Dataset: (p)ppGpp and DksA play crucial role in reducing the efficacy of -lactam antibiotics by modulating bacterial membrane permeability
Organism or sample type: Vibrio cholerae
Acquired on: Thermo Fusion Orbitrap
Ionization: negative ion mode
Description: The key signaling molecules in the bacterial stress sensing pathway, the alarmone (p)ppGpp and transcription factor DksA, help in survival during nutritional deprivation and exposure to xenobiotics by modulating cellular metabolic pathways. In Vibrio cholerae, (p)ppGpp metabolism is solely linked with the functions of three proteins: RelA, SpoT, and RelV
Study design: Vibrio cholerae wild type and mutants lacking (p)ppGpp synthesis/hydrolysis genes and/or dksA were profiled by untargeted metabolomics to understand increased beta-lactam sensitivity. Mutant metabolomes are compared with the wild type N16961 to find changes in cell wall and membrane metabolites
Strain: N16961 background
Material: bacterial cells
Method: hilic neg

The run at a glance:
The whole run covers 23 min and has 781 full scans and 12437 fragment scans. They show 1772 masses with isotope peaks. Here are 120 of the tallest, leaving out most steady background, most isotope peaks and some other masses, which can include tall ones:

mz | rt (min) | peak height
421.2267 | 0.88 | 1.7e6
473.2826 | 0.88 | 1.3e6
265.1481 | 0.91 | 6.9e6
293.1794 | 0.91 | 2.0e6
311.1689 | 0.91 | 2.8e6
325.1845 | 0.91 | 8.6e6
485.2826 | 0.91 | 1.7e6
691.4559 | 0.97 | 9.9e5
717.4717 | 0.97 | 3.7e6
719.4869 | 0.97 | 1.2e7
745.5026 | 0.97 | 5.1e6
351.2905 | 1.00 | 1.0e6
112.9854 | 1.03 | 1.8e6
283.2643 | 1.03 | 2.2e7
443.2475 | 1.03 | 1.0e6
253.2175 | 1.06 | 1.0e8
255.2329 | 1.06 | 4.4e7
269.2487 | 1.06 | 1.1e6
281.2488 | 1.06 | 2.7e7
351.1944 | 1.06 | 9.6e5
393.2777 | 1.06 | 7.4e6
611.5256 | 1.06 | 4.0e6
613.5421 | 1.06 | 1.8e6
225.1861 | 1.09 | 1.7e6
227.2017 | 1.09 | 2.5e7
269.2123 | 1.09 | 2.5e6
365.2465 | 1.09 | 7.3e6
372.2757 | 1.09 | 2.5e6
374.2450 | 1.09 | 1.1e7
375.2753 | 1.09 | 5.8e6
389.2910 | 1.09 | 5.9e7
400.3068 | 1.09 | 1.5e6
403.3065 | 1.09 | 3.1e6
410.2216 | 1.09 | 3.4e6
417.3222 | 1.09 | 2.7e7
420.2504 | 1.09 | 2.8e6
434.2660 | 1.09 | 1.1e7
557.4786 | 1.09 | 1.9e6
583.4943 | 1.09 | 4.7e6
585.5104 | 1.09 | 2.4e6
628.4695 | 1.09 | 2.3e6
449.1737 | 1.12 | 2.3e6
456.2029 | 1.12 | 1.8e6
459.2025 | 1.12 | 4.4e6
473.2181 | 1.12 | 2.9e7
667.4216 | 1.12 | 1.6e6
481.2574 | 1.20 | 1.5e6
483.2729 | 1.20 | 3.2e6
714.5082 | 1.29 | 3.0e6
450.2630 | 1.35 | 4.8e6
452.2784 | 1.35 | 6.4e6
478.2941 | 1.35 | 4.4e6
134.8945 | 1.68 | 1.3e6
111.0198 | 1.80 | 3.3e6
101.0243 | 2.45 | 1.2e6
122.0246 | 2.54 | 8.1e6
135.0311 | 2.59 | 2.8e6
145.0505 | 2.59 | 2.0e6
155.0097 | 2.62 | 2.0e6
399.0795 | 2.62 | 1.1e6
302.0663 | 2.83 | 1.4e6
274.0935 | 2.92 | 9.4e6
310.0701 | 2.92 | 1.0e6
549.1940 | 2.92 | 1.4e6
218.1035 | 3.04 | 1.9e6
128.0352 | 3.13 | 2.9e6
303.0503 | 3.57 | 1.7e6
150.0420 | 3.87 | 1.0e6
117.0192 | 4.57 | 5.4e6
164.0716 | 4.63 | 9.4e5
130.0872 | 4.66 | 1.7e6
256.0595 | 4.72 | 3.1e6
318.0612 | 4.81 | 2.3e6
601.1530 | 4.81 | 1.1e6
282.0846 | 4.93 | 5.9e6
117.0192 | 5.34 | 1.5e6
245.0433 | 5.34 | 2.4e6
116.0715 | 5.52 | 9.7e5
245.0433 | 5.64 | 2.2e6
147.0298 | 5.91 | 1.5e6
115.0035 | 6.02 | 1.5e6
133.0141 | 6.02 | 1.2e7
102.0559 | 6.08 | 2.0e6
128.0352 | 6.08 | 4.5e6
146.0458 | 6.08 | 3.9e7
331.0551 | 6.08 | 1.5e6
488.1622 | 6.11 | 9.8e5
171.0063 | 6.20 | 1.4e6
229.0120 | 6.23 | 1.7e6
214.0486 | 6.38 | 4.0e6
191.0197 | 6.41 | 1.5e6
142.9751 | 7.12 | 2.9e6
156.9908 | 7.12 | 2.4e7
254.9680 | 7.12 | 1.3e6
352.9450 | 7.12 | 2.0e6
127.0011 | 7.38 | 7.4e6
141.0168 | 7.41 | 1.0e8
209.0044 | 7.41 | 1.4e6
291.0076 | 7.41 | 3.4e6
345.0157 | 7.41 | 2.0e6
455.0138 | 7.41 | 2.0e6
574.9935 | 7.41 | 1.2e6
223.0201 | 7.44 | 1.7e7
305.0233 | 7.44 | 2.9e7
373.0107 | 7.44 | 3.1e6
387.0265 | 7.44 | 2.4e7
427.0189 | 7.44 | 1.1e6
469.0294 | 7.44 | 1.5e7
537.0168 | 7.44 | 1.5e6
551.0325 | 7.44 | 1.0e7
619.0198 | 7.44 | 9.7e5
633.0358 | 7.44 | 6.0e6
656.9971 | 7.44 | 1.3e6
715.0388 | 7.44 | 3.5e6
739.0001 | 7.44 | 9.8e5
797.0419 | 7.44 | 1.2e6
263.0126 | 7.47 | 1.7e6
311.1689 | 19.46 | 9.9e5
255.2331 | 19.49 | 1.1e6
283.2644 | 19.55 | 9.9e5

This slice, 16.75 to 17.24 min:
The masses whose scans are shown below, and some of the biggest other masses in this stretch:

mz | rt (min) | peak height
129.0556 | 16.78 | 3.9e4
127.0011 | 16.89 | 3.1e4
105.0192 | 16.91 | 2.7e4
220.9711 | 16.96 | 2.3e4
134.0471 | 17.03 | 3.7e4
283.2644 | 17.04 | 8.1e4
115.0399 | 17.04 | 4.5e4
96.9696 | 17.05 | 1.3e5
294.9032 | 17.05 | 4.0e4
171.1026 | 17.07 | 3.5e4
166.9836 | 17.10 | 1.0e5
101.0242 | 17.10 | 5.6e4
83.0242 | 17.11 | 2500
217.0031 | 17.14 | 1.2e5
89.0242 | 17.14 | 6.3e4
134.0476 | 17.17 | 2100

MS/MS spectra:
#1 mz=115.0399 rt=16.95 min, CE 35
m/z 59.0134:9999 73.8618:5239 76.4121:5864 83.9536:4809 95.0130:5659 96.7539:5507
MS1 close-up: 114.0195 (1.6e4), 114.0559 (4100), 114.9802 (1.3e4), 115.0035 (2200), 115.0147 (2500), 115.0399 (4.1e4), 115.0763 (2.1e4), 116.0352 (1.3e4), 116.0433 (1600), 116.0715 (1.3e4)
Likely formula C5H8O3 ([M-H]-, ion C5H7O3-). Some main peaks are unassigned, so the spectrum may be mixed.

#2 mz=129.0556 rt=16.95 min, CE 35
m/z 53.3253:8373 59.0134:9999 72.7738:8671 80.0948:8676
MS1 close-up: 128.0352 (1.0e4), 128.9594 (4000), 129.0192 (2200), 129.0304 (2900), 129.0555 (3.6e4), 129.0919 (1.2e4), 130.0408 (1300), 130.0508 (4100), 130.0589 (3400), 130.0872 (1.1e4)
The ion is C6H9O3-. This scan alone may not settle the call. Some main peaks are unassigned, so the spectrum may be mixed.

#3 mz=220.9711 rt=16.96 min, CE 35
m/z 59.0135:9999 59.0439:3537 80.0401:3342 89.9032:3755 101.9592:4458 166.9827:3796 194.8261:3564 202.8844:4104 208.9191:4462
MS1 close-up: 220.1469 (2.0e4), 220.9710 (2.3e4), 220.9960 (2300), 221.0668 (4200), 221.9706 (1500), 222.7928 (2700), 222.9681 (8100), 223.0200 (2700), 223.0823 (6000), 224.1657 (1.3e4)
Reads as inorganic or metal-containing ion.

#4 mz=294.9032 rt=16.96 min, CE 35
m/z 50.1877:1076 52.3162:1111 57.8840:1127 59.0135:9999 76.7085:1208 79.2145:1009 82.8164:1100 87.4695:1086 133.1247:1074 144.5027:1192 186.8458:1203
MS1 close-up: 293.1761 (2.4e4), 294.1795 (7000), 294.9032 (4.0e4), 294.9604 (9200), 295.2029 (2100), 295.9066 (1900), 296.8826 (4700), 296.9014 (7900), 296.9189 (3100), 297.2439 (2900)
Likely salt cluster ion: C4H6O8ClK2-. This scan alone may not settle the call.

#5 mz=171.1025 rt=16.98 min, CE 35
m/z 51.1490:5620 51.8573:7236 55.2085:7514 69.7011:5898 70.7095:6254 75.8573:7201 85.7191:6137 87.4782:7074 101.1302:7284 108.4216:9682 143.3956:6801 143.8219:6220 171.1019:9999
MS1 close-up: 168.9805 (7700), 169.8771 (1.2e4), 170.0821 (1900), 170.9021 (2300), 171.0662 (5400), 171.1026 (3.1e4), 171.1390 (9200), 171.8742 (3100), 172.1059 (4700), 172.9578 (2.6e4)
Best ion formula, uncertain: C9H15O3-. This scan alone may not settle the call. Some main peaks are unassigned, so the spectrum may be mixed.

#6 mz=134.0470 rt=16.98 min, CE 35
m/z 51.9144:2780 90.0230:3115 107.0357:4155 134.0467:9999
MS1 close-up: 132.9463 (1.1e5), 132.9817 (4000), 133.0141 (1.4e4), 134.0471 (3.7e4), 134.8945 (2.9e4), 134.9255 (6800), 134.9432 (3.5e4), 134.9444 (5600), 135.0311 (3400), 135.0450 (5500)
Best ion formula, uncertain: C5H4N5-.

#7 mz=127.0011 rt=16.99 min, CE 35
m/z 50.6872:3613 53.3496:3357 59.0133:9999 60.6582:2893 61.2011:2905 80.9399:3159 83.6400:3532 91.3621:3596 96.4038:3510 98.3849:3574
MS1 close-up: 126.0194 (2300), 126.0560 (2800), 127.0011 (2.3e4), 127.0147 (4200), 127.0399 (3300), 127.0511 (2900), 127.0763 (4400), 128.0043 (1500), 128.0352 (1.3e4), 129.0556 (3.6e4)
Best ion formula, uncertain: C3H4NaO4-. Another ion of the same compound would help confirm this. Some main peaks are unassigned, so the spectrum may be mixed.

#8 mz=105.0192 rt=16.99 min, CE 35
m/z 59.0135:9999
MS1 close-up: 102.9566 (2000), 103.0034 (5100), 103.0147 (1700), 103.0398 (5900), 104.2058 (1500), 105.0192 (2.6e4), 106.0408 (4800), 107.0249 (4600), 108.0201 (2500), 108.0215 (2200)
The ion is C3H5O4-.
Fragment ions: 59.0135 = C2H3O2- (CH2O2 lost)

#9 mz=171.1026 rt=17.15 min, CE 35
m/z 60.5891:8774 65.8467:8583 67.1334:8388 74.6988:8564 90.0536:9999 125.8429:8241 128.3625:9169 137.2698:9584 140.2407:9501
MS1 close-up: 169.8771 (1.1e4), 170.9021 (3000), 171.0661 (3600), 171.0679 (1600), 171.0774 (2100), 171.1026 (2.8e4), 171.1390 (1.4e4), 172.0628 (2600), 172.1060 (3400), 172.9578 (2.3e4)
Best ion formula, uncertain: C9H15O3-. This scan alone may not settle the call. Some main peaks are unassigned, so the spectrum may be mixed.

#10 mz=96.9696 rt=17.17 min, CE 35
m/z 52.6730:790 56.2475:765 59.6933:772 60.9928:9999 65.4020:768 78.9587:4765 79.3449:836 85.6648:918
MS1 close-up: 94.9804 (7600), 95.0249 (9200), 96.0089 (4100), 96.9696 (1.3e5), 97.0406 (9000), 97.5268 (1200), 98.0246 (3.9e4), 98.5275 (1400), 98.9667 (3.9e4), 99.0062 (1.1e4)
The ion is CH2ClO3-. This scan alone may not settle the call.
Fragment ions: 78.9587 = CClO2- (H2O lost); 60.9928 = CHO3- (HCl lost)

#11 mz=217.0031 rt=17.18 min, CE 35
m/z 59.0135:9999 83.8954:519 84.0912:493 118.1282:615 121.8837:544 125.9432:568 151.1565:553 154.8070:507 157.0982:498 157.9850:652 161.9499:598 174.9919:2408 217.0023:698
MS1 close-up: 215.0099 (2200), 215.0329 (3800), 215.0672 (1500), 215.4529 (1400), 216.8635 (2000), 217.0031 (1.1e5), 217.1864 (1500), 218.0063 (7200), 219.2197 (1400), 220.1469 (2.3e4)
Ranked ion formulas (unconfirmed): C4H11O6P2- 0.13. Losses from the precursor: C2H2O to 174.9919.

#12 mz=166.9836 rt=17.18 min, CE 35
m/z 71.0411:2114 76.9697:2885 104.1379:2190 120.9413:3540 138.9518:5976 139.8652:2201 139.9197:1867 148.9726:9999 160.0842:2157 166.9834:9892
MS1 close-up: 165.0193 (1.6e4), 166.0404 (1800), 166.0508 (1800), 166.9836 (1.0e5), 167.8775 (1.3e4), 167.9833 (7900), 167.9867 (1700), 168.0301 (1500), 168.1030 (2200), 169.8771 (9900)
Reads as inorganic or metal-containing ion.

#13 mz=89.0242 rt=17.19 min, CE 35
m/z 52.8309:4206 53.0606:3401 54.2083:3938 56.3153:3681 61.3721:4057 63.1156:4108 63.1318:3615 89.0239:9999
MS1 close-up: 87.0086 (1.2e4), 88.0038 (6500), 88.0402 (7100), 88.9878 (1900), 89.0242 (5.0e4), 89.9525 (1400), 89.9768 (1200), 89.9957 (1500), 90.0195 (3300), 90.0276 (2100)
The ion is C3H5O3-. Possibly formed in the source. Some main peaks are unassigned, so the spectrum may be mixed.

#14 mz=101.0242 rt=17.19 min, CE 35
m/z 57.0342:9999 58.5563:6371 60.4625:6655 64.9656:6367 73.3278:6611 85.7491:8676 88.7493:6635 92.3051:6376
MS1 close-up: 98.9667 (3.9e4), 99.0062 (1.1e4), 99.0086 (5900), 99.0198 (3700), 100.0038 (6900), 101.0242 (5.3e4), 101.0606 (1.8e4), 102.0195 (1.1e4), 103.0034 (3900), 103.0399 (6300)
The ion is C4H5O3-. This scan alone may not settle the call. Some main peaks are unassigned, so the spectrum may be mixed.

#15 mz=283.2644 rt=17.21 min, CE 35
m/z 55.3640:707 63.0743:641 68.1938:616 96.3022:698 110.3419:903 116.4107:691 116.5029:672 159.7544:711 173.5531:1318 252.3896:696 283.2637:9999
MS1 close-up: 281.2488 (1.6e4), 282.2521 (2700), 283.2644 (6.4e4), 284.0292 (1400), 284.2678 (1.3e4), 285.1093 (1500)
Best ion formula, uncertain: C18H35O2-. This scan alone may not settle the call.

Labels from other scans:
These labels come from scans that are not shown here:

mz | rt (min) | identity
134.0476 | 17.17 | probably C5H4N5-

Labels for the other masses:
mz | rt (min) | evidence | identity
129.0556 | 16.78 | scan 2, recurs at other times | probably C6H9O3- (the spectrum may be mixed) (perhaps background, or a peak's tail)
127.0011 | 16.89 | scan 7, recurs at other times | tentatively C3H4NaO4- (the spectrum may be mixed) (perhaps background, or a peak's tail)
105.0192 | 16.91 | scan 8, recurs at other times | C3H5O4- (perhaps background, or a peak's tail)
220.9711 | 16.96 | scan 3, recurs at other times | probably an inorganic or metal-containing ion (perhaps background, or a peak's tail)
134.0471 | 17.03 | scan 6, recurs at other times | tentatively C5H4N5- (perhaps background, or a peak's tail)
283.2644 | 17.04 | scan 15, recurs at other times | tentatively C18H35O2- (perhaps background, or a peak's tail)
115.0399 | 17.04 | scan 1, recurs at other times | probably C5H8O3 [M-H]- (the spectrum may be mixed) (perhaps background, or a peak's tail)
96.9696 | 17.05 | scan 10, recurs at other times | probably CH2ClO3- (perhaps background, or a peak's tail)
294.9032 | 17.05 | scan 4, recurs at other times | probably a salt cluster ion (perhaps background, or a peak's tail)
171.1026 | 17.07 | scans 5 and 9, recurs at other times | tentatively C9H15O3- (the spectrum may be mixed) (perhaps background, or a peak's tail)
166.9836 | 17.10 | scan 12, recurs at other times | probably an inorganic or metal-containing ion (perhaps background, or a peak's tail)
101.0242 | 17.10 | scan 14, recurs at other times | probably C4H5O3- (the spectrum may be mixed) (perhaps background, or a peak's tail)
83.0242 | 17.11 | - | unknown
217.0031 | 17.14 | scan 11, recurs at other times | unknown (perhaps background, or a peak's tail)
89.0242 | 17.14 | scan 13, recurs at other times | probably C3H5O3- (the spectrum may be mixed) (perhaps background, or a peak's tail)